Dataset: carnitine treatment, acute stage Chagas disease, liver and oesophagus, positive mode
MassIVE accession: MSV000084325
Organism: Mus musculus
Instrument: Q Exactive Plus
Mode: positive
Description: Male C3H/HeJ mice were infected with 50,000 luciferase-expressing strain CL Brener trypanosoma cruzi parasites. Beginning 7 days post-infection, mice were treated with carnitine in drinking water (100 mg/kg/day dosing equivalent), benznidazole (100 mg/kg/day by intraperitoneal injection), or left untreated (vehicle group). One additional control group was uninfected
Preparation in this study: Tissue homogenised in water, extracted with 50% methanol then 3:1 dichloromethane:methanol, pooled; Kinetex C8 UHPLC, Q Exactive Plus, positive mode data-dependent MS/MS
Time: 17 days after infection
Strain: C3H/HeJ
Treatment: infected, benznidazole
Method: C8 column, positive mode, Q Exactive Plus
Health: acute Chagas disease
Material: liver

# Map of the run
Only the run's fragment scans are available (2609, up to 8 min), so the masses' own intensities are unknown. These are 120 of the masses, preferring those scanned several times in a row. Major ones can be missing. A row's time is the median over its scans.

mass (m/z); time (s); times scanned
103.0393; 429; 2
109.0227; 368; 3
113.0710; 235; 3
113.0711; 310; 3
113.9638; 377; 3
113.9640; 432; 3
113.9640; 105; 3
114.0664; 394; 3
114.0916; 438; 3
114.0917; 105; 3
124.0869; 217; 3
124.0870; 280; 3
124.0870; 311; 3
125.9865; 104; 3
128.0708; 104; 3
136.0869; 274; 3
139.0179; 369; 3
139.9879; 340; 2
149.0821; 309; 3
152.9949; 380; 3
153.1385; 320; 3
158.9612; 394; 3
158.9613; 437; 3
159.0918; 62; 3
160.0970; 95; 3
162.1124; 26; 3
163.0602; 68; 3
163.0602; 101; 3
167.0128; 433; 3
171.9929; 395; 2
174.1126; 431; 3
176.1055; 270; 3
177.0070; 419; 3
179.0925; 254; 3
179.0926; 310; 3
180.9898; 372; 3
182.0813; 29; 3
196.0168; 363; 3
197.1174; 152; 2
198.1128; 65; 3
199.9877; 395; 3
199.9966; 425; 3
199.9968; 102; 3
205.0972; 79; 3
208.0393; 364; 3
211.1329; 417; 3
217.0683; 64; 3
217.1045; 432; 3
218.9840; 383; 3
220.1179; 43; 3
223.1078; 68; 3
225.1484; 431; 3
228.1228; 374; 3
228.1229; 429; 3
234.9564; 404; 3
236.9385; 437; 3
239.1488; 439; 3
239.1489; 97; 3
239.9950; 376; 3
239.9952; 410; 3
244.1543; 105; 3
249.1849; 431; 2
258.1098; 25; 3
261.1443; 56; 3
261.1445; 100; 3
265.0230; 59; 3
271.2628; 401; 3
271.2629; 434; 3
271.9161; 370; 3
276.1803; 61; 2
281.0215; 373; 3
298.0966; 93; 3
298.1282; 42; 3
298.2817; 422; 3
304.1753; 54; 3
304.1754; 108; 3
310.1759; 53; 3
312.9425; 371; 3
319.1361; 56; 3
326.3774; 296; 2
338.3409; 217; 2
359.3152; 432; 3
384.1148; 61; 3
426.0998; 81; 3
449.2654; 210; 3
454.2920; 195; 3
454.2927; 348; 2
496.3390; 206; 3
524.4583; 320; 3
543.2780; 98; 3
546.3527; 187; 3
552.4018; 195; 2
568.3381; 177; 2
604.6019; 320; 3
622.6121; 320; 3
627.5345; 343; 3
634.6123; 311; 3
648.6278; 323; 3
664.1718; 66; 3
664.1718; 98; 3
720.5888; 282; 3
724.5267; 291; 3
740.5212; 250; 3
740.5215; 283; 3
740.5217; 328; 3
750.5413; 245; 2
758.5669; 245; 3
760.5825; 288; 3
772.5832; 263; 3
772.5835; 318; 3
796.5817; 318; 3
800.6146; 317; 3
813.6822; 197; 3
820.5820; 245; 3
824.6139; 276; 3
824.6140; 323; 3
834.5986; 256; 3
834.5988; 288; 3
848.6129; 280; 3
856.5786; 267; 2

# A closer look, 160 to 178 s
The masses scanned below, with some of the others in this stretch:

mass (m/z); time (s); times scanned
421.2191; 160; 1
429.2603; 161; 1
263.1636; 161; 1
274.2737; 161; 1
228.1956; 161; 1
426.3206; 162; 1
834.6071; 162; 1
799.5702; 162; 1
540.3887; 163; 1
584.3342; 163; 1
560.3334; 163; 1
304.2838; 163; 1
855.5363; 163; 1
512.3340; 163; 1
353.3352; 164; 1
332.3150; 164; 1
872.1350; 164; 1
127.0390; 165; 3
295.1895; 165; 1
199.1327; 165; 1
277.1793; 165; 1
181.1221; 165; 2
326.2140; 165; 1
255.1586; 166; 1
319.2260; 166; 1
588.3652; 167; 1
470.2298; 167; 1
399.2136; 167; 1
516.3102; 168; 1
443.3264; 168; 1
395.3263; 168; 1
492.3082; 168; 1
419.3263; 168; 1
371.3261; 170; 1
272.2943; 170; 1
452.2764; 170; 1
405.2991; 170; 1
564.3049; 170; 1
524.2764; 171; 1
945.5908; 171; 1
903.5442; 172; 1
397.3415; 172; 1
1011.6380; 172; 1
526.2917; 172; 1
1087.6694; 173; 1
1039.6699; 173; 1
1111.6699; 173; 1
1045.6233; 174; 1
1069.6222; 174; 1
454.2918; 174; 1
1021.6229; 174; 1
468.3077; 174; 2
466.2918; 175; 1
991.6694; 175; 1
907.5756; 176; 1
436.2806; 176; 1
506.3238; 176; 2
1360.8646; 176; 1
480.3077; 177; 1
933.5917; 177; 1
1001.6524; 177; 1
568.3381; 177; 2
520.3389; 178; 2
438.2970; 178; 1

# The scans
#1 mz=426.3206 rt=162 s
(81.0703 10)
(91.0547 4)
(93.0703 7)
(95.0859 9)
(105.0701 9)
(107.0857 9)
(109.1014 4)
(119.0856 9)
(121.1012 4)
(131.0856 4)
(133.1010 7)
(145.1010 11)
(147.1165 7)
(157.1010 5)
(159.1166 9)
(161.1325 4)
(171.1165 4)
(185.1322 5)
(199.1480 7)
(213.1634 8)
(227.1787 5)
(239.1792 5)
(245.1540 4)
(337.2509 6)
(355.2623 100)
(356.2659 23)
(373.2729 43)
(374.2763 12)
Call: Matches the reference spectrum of cholic acid. Formula C24H40O5, ion [M+NH4]+, structure CC(CCC(=O)O)C1CCC2C3C(O)CC4CC(O)CCC4(C)C3CC(O)C12C.
Annotated peaks: 373.2729 = C24H37O3+ (2 H2O + NH3 lost) | 355.2623 = C24H35O2+ | 227.1787 = C17H23+ | 213.1634 = C16H21+ | 199.1480 = C15H19+ | 185.1322 = C14H17+ | 171.1165 = C13H15+ | 161.1325 = C12H17+ | 159.1166 = C12H15+ | 157.1010 = C12H13+ | 147.1165 = C11H15+ | 145.1010 = C11H13+ | 133.1010 = C10H13+ | 131.0856 = C10H11+ | 121.1012 = C9H13+ | 119.0856 = C9H11+ | 107.0857 = C8H11+ | 105.0701 = C8H9+ | 95.0859 = C7H11+ | 93.0703 = C7H9+ | 81.0703 = C6H9+

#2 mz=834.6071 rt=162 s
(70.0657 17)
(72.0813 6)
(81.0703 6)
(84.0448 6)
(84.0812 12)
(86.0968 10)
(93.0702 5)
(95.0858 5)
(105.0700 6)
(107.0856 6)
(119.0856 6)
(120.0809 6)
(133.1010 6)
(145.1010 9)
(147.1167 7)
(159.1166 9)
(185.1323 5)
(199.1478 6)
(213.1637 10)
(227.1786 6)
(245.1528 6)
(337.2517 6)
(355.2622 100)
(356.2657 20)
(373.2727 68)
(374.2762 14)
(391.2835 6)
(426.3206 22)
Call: Elutes with scan 1, and together they fit one molecule, C24H40O5, as [M+NH4]+ there and [2M+NH4]+ here. So this ion is probably C48H84NO10+.
Annotated peaks: 426.3206 = C24H44NO5+ | 391.2835 = C24H39O4+ | 373.2727 = C24H37O3+ | 355.2622 = C24H35O2+ | 337.2517 = C24H33O+ | 245.1528 = C16H21O2+ | 213.1637 = C16H21+ | 199.1478 = C15H19+ | 185.1323 = C14H17+ | 159.1166 = C12H15+ | 147.1167 = C11H15+ | 145.1010 = C11H13+ | 133.1010 = C10H13+ | 119.0856 = C9H11+ | 107.0856 = C8H11+ | 105.0700 = C8H9+ | 95.0858 = C7H11+ | 93.0702 = C7H9+ | 81.0703 = C6H9+

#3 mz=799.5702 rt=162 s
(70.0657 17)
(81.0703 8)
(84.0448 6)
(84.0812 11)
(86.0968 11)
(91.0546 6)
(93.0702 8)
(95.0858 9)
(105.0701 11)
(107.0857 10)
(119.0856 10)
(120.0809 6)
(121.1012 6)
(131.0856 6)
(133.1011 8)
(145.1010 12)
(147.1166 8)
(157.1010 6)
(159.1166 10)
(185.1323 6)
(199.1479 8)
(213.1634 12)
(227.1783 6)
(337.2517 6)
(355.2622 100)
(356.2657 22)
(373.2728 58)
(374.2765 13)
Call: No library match. No confident formula. Fragments with one fitting formula: 159.1166 C12H15+, 157.1010 C12H13+, 147.1166 C11H15+, 145.1010 C11H13+, 133.1011 C10H13+, 131.0856 C10H11+, 121.1012 C9H13+, 120.0809 C8H10N+, 119.0856 C9H11+, 107.0857 C8H11+, 105.0701 C8H9+, 95.0858 C7H11+, 93.0702 C7H9+, 91.0546 C7H7+, 86.0968 C5H12N+, 84.0812 C5H10N+, 84.0448 C4H6NO+, 81.0703 C6H9+, 70.0657 C4H8N+. Possible markers: 70.0657 (proline immonium).

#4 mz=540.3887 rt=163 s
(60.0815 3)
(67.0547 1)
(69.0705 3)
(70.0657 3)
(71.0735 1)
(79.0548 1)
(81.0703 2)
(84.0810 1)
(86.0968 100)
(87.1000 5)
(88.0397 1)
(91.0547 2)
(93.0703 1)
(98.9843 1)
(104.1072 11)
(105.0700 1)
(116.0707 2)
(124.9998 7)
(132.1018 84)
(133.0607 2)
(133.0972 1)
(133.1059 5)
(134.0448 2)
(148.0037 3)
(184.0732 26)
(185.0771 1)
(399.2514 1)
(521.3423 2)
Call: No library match. No confident formula. Fragments with one fitting formula: 104.1072 C5H14NO+, 86.0968 C5H12N+.

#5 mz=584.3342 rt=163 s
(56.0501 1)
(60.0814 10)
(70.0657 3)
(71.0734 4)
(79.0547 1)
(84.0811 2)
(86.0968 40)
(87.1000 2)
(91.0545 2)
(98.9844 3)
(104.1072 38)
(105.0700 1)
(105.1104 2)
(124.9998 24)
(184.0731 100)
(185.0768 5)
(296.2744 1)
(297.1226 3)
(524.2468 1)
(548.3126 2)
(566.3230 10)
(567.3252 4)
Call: A weak lead: LPC 22:6;O, C30H50NO8P, [M+H]+. (p = 0.59).
Annotated peaks: 566.3230 = C30H49NO7P+ (H2O lost) | 184.0731 = C5H15NO4P+ | 124.9998 = C2H6O4P+ | 104.1072 = C5H14NO+ | 86.0968 = C5H12N+ | 60.0814 = C3H10N+

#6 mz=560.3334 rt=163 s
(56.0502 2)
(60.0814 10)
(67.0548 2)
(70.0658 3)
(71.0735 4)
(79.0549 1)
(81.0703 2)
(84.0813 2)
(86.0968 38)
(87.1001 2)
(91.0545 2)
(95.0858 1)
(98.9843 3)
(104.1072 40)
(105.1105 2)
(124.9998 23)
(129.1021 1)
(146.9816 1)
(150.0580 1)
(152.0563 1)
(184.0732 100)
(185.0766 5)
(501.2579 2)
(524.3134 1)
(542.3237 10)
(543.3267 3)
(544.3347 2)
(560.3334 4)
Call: Likely formula C28H50NO8P ([M+H]+, ion C28H51NO8P+). (p = 0.99).
Annotated peaks: 560.3334 = C28H51NO8P+ (precursor) | 542.3237 = C28H49NO7P+ (H2O lost) | 184.0732 = C5H15NO4P+ | 124.9998 = C2H6O4P+ | 104.1072 = C5H14NO+ | 86.0968 = C5H12N+ | 60.0814 = C3H10N+

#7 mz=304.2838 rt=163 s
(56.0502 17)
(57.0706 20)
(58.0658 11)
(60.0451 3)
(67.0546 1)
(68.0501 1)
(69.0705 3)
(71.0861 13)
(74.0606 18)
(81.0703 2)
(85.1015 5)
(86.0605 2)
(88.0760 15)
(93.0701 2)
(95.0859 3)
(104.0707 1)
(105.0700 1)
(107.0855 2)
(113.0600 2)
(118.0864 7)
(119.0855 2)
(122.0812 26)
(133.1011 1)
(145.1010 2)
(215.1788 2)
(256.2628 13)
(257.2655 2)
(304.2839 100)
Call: Likely formula C17H37NO3 ([M+H]+, ion C17H38NO3+). (p = 0.82). Likely class: Organonitrogen compounds.
Chance of each structure for C17H37NO3 [M+H]+: N,N-bis(2-hydroxyethyl)tridecan-1-amine oxide, CCCCCCCCCCCCC[N+]([O-])(CCO)CCO 0.49 | none of these 0.51
Annotated peaks: 304.2839 = C17H38NO3+ (precursor) | 256.2628 = C16H34NO+ (CH4O2 lost) | 133.1011 = C10H13+ | 122.0812 = C4H12NO3+ (C13H26 lost) | 119.0855 = C9H11+ | 118.0864 = C5H12NO2+ (C12H26O lost) | 113.0600 = C6H9O2+ | 107.0855 = C8H11+ | 105.0700 = C8H9+ | 104.0707 = C4H10NO2+ | 95.0859 = C7H11+ | 93.0701 = C7H9+ | 88.0760 = C4H10NO+ | 86.0605 = C4H8NO+ | 85.1015 = C6H13+ | 81.0703 = C6H9+ | 74.0606 = C3H8NO+ | 71.0861 = C5H11+ | 69.0705 = C5H9+ | 68.0501 = C4H6N+ | 67.0546 = C5H7+ | 60.0451 = C2H6NO+ | 58.0658 = C3H8N+ | 57.0706 = C4H9+ | 56.0502 = C3H6N+

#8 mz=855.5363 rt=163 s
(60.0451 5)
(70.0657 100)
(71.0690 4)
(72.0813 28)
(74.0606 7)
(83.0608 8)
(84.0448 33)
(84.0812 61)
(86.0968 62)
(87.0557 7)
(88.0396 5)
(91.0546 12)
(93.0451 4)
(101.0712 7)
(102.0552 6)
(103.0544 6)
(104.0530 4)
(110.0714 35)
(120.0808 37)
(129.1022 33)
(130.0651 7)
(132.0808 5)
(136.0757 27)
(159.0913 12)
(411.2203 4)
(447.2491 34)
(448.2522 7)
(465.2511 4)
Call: Appears at about the same time as scan 1, and together they fit one molecule, C24H40O5, as [M+NH4]+ there and [2M+K]+ here. Going by this scan only: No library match. No confident formula. Fragments with one fitting formula: 159.0913 C10H11N2+, 132.0808 C9H10N+, 130.0651 C9H8N+, 120.0808 C8H10N+, 110.0714 C5H8N3+, 103.0544 C8H7+, 102.0552 C4H8NO2+, 101.0712 C4H9N2O+, 91.0546 C7H7+, 87.0557 C3H7N2O+, 86.0968 C5H12N+, 84.0812 C5H10N+, 84.0448 C4H6NO+, 83.0608 C4H7N2+, 74.0606 C3H8NO+, 72.0813 C4H10N+, 70.0657 C4H8N+, 60.0451 C2H6NO+. Possible markers: 120.0808 (phenylalanine immonium), 110.0714 (histidine immonium), 84.0812 (lysine or pipecolate immonium).

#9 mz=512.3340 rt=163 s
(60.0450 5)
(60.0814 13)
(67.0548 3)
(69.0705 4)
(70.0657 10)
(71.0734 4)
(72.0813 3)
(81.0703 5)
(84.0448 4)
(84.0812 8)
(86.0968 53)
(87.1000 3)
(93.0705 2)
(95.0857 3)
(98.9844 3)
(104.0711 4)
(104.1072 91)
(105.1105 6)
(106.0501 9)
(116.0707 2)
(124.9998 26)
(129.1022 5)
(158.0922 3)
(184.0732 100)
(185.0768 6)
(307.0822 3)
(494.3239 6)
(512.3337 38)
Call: A weak lead: LPC 16:0;O, C24H50NO8P, [M+H]+. (p = 0.95).
Annotated peaks: 512.3337 = C24H51NO8P+ (precursor) | 494.3239 = C24H49NO7P+ (H2O lost) | 184.0732 = C5H15NO4P+ | 124.9998 = C2H6O4P+ | 106.0501 = C3H8NO3+ | 104.1072 = C5H14NO+ | 104.0711 = C4H10NO2+ | 86.0968 = C5H12N+ | 84.0812 = C5H10N+ | 84.0448 = C4H6NO+ | 81.0703 = C6H9+ | 70.0657 = C4H8N+ | 60.0814 = C3H10N+ | 60.0450 = C2H6NO+

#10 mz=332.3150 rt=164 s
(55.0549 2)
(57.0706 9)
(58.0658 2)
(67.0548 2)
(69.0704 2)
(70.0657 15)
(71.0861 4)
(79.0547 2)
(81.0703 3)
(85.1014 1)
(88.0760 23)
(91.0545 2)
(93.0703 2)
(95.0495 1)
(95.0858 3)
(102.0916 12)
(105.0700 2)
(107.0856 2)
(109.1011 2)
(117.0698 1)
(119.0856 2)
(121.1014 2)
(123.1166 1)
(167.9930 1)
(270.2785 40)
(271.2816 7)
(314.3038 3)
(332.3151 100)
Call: Best ion formula, uncertain: C19H42NO3+. (p = 0.75).
Annotated peaks: 332.3151 = C19H42NO3+ (precursor) | 270.2785 = C17H36NO+ (C2H6O2 lost) | 121.1014 = C9H13+ | 119.0856 = C9H11+ | 107.0856 = C8H11+ | 105.0700 = C8H9+ | 95.0858 = C7H11+ | 93.0703 = C7H9+ | 91.0545 = C7H7+ | 81.0703 = C6H9+ | 79.0547 = C6H7+ | 71.0861 = C5H11+ | 69.0704 = C5H9+ | 67.0548 = C5H7+ | 57.0706 = C4H9+ | 55.0549 = C4H7+

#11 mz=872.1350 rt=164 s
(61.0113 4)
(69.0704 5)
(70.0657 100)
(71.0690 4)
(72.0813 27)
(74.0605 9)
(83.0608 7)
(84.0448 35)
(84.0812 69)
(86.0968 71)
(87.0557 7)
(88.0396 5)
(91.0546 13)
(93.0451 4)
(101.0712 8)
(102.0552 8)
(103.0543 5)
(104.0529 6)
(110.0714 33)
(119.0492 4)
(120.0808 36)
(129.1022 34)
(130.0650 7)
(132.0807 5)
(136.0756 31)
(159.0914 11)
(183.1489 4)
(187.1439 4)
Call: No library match. No confident formula. Fragments with one fitting formula: 159.0914 C10H11N2+, 132.0807 C9H10N+, 130.0650 C9H8N+, 120.0808 C8H10N+, 110.0714 C5H8N3+, 103.0543 C8H7+, 102.0552 C4H8NO2+, 101.0712 C4H9N2O+, 91.0546 C7H7+, 87.0557 C3H7N2O+, 86.0968 C5H12N+, 84.0812 C5H10N+, 84.0448 C4H6NO+, 83.0608 C4H7N2+, 74.0605 C3H8NO+, 72.0813 C4H10N+, 70.0657 C4H8N+, 69.0704 C5H9+. Possible markers: 120.0808 (phenylalanine immonium), 110.0714 (histidine immonium), 84.0812 (lysine or pipecolate immonium).

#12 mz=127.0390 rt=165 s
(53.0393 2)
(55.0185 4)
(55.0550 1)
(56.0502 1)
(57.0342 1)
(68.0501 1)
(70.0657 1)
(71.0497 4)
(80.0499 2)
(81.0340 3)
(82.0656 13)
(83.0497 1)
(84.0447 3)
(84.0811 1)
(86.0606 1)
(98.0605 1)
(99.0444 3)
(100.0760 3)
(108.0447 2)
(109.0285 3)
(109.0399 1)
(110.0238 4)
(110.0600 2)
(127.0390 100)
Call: Best ion formula, uncertain: C6H7O3+.

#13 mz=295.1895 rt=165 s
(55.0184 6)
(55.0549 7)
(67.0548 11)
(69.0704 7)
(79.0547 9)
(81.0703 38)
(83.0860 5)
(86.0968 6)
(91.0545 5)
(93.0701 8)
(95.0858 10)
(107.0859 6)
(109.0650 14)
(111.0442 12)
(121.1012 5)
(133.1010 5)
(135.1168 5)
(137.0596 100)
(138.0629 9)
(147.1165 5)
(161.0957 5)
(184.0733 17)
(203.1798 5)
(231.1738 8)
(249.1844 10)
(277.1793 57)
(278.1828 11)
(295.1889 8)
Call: Ion formula C17H27O4+; adduct and structure open. (p = 0.99).
Annotated peaks: 295.1889 = C17H27O4+ (precursor) | 277.1793 = C17H25O3+ (H2O lost) | 249.1844 = C16H25O2+ (CH2O2 lost) | 231.1738 = C16H23O+ (CH2O2 + H2O lost) | 203.1798 = C15H23+ (C2H4O4 lost) | 161.0957 = C11H13O+ (C6H14O3 lost) | 147.1165 = C11H15+ (C6H12O4 lost) | 137.0596 = C8H9O2+ (C9H18O2 lost) | 135.1168 = C10H15+ (C7H12O4 lost) | 133.1010 = C10H13+ (C7H14O4 lost) | 121.1012 = C9H13+ (C8H14O4 lost) | 111.0442 = C6H7O2+ (C11H20O2 lost) | 109.0650 = C7H9O+ (C10H18O3 lost) | 107.0859 = C8H11+ (C9H16O4 lost) | 95.0858 = C7H11+ | 93.0701 = C7H9+ | 91.0545 = C7H7+ | 83.0860 = C6H11+ | 81.0703 = C6H9+ | 79.0547 = C6H7+ | 69.0704 = C5H9+ | 67.0548 = C5H7+ | 55.0549 = C4H7+ | 55.0184 = C3H3O+

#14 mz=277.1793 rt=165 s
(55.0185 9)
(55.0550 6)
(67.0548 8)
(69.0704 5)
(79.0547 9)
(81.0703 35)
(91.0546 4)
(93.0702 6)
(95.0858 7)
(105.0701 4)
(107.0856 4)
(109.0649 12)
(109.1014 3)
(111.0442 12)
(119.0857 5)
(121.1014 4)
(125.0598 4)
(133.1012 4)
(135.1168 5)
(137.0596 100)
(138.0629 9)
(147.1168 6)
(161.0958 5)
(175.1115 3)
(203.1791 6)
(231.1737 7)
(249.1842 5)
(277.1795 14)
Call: Ion formula C17H25O3+; adduct and structure open. (p = 1.00).
Annotated peaks: 277.1795 = C17H25O3+ (precursor) | 249.1842 = C16H25O2+ (CO lost) | 231.1737 = C16H23O+ (CH2O2 lost) | 203.1791 = C15H23+ (C2H2O3 lost) | 161.0958 = C11H13O+ (C6H12O2 lost) | 147.1168 = C11H15+ (C6H10O3 lost) | 137.0596 = C8H9O2+ (C9H16O lost) | 135.1168 = C10H15+ (C7H10O3 lost) | 133.1012 = C10H13+ (C7H12O3 lost) | 119.0857 = C9H11+ (C8H14O3 lost) | 111.0442 = C6H7O2+ (C11H18O lost) | 109.0649 = C7H9O+ (C10H16O2 lost) | 107.0856 = C8H11+ (C9H14O3 lost) | 105.0701 = C8H9+ (C9H16O3 lost) | 95.0858 = C7H11+ (C10H14O3 lost) | 93.0702 = C7H9+ (C10H16O3 lost) | 91.0546 = C7H7+ (C10H18O3 lost) | 81.0703 = C6H9+ (C11H16O3 lost) | 79.0547 = C6H7+ (C11H18O3 lost) | 69.0704 = C5H9+ | 67.0548 = C5H7+ | 55.0550 = C4H7+ | 55.0185 = C3H3O+

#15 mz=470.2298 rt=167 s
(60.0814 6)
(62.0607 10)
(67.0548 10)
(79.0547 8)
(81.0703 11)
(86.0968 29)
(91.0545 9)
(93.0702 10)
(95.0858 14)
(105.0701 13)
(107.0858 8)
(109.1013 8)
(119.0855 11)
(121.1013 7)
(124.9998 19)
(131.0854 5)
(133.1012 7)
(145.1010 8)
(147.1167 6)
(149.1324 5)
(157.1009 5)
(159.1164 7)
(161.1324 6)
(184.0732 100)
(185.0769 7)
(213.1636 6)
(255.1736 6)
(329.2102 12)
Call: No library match. No confident formula. Mass differences fit C2H8NO4P to 329.2102. Fragments with one fitting formula: 161.1324 C12H17+, 159.1164 C12H15+, 147.1167 C11H15+, 145.1010 C11H13+, 133.1012 C10H13+, 121.1013 C9H13+, 119.0855 C9H11+, 109.1013 C8H13+, 107.0858 C8H11+, 105.0701 C8H9+, 95.0858 C7H11+, 93.0702 C7H9+, 91.0545 C7H7+, 86.0968 C5H12N+, 81.0703 C6H9+, 79.0547 C6H7+, 67.0548 C5H7+, 62.0607 C2H8NO+, 60.0814 C3H10N+.

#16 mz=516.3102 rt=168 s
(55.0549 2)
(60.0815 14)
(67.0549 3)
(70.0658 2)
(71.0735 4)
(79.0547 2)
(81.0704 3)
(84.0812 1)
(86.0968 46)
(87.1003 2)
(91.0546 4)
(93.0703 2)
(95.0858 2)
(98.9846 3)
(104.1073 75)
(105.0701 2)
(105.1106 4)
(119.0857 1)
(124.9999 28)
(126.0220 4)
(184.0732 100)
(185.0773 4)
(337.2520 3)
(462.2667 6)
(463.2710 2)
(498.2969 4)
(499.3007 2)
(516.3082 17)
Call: lysophosphatidylcholine; LPC 18:4; C26H46NO7P; [M+H]+.
Annotated peaks: 516.3082 = C26H47NO7P+ (precursor) | 184.0732 = C5H15NO4P+ | 124.9999 = C2H6O4P+ | 104.1073 = C5H14NO+ | 86.0968 = C5H12N+ | 60.0815 = C3H10N+

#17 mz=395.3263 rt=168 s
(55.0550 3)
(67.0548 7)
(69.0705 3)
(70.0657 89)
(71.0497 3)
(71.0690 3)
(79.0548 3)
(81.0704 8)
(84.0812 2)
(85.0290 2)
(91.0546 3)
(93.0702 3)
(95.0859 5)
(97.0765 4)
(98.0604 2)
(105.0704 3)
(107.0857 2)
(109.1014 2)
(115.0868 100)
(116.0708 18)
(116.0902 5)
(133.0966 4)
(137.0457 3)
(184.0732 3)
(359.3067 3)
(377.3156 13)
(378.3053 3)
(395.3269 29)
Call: Likely formula C23H42N2O3 ([M+H]+, ion C23H43N2O3+). (p = 0.97). Likely class: Carboxylic acids and derivatives.
Annotated peaks: 395.3269 = C23H43N2O3+ (precursor) | 377.3156 = C23H41N2O2+ (H2O lost) | 133.0966 = C5H13N2O2+ | 116.0708 = C5H10NO2+ | 115.0868 = C5H11N2O+ | 95.0859 = C7H11+ | 81.0704 = C6H9+ | 70.0657 = C4H8N+ | 67.0548 = C5H7+

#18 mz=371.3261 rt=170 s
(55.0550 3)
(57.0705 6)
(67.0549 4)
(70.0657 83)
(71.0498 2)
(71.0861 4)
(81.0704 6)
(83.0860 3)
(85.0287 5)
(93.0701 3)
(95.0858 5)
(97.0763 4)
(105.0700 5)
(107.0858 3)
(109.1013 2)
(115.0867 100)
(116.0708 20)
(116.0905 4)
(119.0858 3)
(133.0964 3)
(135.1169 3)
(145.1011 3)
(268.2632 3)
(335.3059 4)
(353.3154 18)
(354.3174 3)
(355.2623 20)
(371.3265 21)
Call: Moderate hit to Ornithine-C16:0, CCCCCCCCCCCCCCCC(=O)NC(CCCN)C(=O)O; C21H42N2O3 as [M+H]+. The formula is firmer than the structure. Branching and double-bond position are not determined by this spectrum.
Annotated peaks: 371.3265 = C21H43N2O3+ (precursor) | 116.0708 = C5H10NO2+ | 115.0867 = C5H11N2O+ | 109.1013 = C8H13+ | 97.0763 = C5H9N2+ | 95.0858 = C7H11+ | 83.0860 = C6H11+ | 81.0704 = C6H9+ | 71.0861 = C5H11+ | 71.0498 = C4H7O+ | 70.0657 = C4H8N+ | 67.0549 = C5H7+ | 57.0705 = C4H9+

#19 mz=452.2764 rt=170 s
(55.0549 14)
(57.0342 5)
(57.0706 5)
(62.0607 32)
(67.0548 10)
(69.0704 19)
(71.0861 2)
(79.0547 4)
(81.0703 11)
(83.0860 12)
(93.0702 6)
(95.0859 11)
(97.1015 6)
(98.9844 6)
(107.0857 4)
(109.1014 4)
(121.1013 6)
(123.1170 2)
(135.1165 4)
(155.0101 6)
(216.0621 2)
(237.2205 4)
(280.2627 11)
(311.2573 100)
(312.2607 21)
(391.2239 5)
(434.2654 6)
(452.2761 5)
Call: LPE 16:1, C21H42NO7P, [M+H]+; lysophosphatidylethanolamine by its class-specific fragments.
Annotated peaks: 452.2761 = C21H43NO7P+ (precursor) | 434.2654 = C21H41NO6P+ (H2O lost) | 391.2239 = C19H36O6P+ (C2H7NO lost) | 311.2573 = C19H35O3+ (C2H8NO4P lost) | 280.2627 = C18H34NO+ (C3H9O6P lost) | 237.2205 = C16H29O+ | 155.0101 = C3H8O5P+ | 121.1013 = C9H13+ | 109.1014 = C8H13+ | 107.0857 = C8H11+ | 98.9844 = H4O4P+ | 97.1015 = C7H13+ | 95.0859 = C7H11+ | 93.0702 = C7H9+ | 83.0860 = C6H11+ | 81.0703 = C6H9+ | 79.0547 = C6H7+ | 69.0704 = C5H9+ | 67.0548 = C5H7+ | 62.0607 = C2H8NO+ | 57.0706 = C4H9+ | 57.0342 = C3H5O+ | 55.0549 = C4H7+

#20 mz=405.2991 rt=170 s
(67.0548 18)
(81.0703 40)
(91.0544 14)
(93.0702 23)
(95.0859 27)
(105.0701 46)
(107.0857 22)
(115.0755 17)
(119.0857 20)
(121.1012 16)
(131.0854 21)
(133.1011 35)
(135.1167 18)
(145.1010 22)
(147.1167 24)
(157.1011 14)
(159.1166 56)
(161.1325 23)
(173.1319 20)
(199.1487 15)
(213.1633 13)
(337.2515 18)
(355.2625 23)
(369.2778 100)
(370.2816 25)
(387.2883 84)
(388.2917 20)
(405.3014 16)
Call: [M+H]+ of C25H40O4: COC(=O)CCC(C)C1CCC2C3CC(=O)C4CC(O)CCC4(C)C3CCC12C, or an isomer much like it. (p = 0.90). Likely class: Steroids and steroid derivatives.
Chance of each structure for C25H40O4 [M+H]+: COC(=O)CCC(C)C1CCC2C3CC(=O)C4CC(O)CCC4(C)C3CCC12C 0.18 | COC(=O)CCC(C)C1CCC2C3C(=O)CC4CC(O)CCC4(C)C3CCC12C 0.11 | COC(=O)CCC(C)C1CCC2C3CCC4CC(O)CCC4(C)C34OC4CC12C 0.06 | COC(=O)CCC(C)C1CCC2C3CCC4COC(=O)CCC4(C)C3CCC12C 0.03 | COC(=O)CCC(C)C1CCC2C3CCC4CC(=O)CCC4(C)C3CC(O)C12C 0.03 | none of these 0.59
Annotated peaks: 405.3014 = C25H41O4+ (precursor) | 387.2883 = C25H39O3+ (H2O lost) | 369.2778 = C25H37O2+ (2 H2O lost) | 355.2625 = C24H35O2+ | 337.2515 = C24H33O+ | 213.1633 = C16H21+ (C9H20O4 lost) | 199.1487 = C15H19+ | 173.1319 = C13H17+ | 161.1325 = C12H17+ | 159.1166 = C12H15+ | 157.1011 = C12H13+ | 147.1167 = C11H15+ | 145.1010 = C11H13+ | 135.1167 = C10H15+ | 133.1011 = C10H13+ | 131.0854 = C10H11+ | 121.1012 = C9H13+ | 119.0857 = C9H11+ | 115.0755 = C6H11O2+ | 107.0857 = C8H11+ | 105.0701 = C8H9+ | 95.0859 = C7H11+ | 93.0702 = C7H9+ | 91.0544 = C7H7+ | 81.0703 = C6H9+ | 67.0548 = C5H7+

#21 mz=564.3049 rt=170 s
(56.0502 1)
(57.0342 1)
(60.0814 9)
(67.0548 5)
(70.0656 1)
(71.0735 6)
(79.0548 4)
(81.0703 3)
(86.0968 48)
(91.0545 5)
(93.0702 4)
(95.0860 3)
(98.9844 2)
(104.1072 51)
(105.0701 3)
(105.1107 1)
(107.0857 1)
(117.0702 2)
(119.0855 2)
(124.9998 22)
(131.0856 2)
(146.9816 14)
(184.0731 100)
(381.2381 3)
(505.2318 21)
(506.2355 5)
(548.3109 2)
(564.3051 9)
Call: Ion formula C28H48NNaO7P+; adduct and structure open. (p = 0.98).
Annotated peaks: 564.3051 = C28H48NNaO7P+ (precursor) | 505.2318 = C25H39NaO7P+ (C3H9N lost) | 146.9816 = C2H5NaO4P+ | 104.1072 = C5H14NO+ | 91.0545 = C7H7+ | 86.0968 = C5H12N+ | 67.0548 = C5H7+ | 60.0814 = C3H10N+

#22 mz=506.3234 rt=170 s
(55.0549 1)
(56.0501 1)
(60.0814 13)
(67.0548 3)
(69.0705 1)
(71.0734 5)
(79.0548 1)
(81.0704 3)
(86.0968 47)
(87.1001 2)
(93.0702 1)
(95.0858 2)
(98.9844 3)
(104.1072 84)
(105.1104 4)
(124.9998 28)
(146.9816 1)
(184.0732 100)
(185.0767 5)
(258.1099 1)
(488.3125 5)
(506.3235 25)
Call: Fragments are those of a lysophosphatidylcholine. Mass fits LPC 17:2, C25H48NO7P, as [M+H]+.
Annotated peaks: 506.3235 = C25H49NO7P+ (precursor) | 488.3125 = C25H47NO6P+ (H2O lost) | 184.0732 = C5H15NO4P+ | 124.9998 = C2H6O4P+ | 104.1072 = C5H14NO+ | 86.0968 = C5H12N+ | 60.0814 = C3H10N+

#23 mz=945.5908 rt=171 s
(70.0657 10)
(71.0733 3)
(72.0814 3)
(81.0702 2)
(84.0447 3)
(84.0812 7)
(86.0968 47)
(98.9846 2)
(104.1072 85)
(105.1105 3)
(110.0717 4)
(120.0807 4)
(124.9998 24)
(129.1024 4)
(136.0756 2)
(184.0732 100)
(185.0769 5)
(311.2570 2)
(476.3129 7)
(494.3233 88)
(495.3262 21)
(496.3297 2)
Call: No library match. No confident formula. Fragments with one fitting formula: 104.1072 C5H14NO+, 86.0968 C5H12N+, 84.0812 C5H10N+, 70.0657 C4H8N+. Possible markers: 104.1072 (choline).

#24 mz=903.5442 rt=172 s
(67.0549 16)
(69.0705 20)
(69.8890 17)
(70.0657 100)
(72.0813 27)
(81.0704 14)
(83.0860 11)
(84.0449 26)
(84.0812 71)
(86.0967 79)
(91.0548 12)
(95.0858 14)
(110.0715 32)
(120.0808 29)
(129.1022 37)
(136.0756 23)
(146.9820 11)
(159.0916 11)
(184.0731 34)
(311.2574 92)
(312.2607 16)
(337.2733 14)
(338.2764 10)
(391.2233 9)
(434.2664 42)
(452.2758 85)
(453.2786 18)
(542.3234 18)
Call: Appears at about the same time as scan 19, and the two masses fit one molecule, C21H42NO7P, as [M+H]+ there and [2M+H]+ here. That would make the ion C42H85N2O14P2+.
Annotated peaks: 434.2664 = C21H41NO6P+ | 337.2733 = C21H37O3+ | 311.2574 = C19H35O3+ | 184.0731 = C5H15NO4P+ | 159.0916 = C10H11N2+ | 136.0756 = C8H10NO+ | 129.1022 = C6H13N2O+ | 120.0808 = C8H10N+ | 95.0858 = C7H11+ | 91.0548 = C7H7+ | 86.0967 = C5H12N+ | 84.0812 = C5H10N+ | 84.0449 = C4H6NO+ | 83.0860 = C6H11+ | 81.0704 = C6H9+ | 72.0813 = C4H10N+ | 70.0657 = C4H8N+ | 69.0705 = C5H9+ | 67.0549 = C5H7+

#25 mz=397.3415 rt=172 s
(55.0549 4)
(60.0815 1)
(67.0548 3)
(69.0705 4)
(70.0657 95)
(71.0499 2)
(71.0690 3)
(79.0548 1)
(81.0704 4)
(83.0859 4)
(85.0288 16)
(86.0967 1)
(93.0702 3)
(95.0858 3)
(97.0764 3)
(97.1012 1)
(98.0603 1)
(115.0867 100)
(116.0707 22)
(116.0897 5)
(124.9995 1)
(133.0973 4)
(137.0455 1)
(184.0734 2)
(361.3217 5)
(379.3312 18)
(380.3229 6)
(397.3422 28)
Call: Likely formula C23H44N2O3 ([M+H]+, ion C23H45N2O3+). (p = 0.96). Likely class: Carboxylic acids and derivatives.
Annotated peaks: 397.3422 = C23H45N2O3+ (precursor) | 379.3312 = C23H43N2O2+ (H2O lost) | 361.3217 = C23H41N2O+ (2 H2O lost) | 133.0973 = C5H13N2O2+ | 116.0707 = C5H10NO2+ | 115.0867 = C5H11N2O+ | 85.0288 = C4H5O2+ | 81.0704 = C6H9+ | 70.0657 = C4H8N+ | 69.0705 = C5H9+ | 55.0549 = C4H7+

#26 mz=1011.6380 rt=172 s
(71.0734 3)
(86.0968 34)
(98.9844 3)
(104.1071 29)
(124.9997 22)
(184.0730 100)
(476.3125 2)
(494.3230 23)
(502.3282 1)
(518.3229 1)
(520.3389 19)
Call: Elutes with scan 22, and together they fit one molecule, C25H48NO7P, as [M+H]+ there and [2M+H]+ here. A weak lead: LPC 17:2, C25H48NO7P, [2M+H]+. This ion alone may not settle the call. (p = 0.90).
Annotated peaks: 184.0730 = C5H15NO4P+ | 124.9997 = C2H6O4P+ | 104.1071 = C5H14NO+ | 86.0968 = C5H12N+

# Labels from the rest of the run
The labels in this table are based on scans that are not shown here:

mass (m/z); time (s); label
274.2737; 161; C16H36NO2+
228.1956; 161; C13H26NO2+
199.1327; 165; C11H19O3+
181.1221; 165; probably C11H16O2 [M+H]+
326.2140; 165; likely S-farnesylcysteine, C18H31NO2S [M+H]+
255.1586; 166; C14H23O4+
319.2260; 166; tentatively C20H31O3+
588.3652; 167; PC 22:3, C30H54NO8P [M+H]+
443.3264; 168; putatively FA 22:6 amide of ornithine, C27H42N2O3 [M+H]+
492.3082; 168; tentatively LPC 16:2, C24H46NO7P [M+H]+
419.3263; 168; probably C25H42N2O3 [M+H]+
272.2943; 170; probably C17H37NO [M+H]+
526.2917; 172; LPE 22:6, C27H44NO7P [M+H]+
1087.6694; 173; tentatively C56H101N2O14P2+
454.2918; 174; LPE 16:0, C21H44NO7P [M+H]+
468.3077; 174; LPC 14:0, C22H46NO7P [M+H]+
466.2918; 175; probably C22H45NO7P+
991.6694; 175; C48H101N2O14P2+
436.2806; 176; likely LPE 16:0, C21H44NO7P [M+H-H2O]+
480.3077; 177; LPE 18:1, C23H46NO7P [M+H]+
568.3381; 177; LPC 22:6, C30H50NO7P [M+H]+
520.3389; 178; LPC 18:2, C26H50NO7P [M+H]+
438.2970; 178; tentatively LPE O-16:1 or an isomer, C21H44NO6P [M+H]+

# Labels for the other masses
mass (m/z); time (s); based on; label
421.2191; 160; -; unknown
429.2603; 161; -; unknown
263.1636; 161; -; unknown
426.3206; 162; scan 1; putatively cholic acid, C24H40O5 [M+NH4]+
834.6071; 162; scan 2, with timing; probably [2M+NH4]+ of the molecule that gives 426.3206 (putatively cholic acid)
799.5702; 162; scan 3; unknown
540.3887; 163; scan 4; unknown
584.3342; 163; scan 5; tentatively LPC 22:6;O, C30H50NO8P [M+H]+
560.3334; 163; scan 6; probably C28H50NO8P [M+H]+
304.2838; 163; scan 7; probably C17H37NO3 [M+H]+
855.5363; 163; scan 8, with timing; probably [2M+K]+ of the molecule that gives 426.3206 (putatively cholic acid)
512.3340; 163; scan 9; tentatively LPC 16:0;O, C24H50NO8P [M+H]+
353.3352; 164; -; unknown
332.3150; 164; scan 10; tentatively C19H42NO3+
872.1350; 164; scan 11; unknown
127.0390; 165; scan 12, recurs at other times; tentatively C6H7O3+ (perhaps background, or a peak's tail)
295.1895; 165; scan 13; C17H27O4+
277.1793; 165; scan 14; C17H25O3+
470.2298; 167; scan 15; unknown
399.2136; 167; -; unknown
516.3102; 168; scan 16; LPC 18:4, C26H46NO7P [M+H]+
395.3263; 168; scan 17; probably C23H42N2O3 [M+H]+
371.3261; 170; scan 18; tentatively Ornithine-C16:0 or an isomer, C21H42N2O3 [M+H]+
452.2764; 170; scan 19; LPE 16:1, C21H42NO7P [M+H]+
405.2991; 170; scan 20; COC(=O)CCC(C)C1CCC2C3CC(=O)C4CC(O)CCC4(C)C3CCC12C or an isomer, C25H40O4 [M+H]+
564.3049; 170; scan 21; C28H48NNaO7P+
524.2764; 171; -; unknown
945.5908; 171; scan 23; unknown
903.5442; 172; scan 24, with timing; probably [2M+H]+ of the molecule that gives 452.2764 (LPE 16:1)
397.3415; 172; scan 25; probably C23H44N2O3 [M+H]+
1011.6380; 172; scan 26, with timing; probably [2M+H]+ of the molecule that gives 506.3238 (LPC 17:2)
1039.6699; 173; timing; probably [2M+H]+ of the molecule that gives 520.3389 (LPC 18:2)
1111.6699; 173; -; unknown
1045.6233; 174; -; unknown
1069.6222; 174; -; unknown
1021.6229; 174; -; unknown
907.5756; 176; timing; probably [2M+H]+ of the molecule that gives 454.2918 (LPE 16:0)
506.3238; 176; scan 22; LPC 17:2, C25H48NO7P [M+H]+
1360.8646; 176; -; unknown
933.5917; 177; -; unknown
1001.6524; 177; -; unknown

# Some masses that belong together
- At 162 s, 3 masses probably come from one molecule, putatively cholic acid (C24H40O5): 426.3206 [M+NH4]+, 834.6071 [2M+NH4]+ and 855.5363 [2M+K]+.
- At 170 s, 2 masses probably come from one molecule, LPE 16:1 (C21H42NO7P): 452.2764 [M+H]+ and 903.5442 [2M+H]+.
- At 174 s, 2 masses probably come from one molecule, LPE 16:0 (C21H44NO7P): 454.2918 [M+H]+ and 907.5756 [2M+H]+.
- At 176 s, 2 masses probably come from one molecule, LPC 17:2 (C25H48NO7P): 506.3238 [M+H]+ and 1011.6380 [2M+H]+.
- At 178 s, 2 masses probably come from one molecule, LPC 18:2 (C26H50NO7P): 520.3389 [M+H]+ and 1039.6699 [2M+H]+.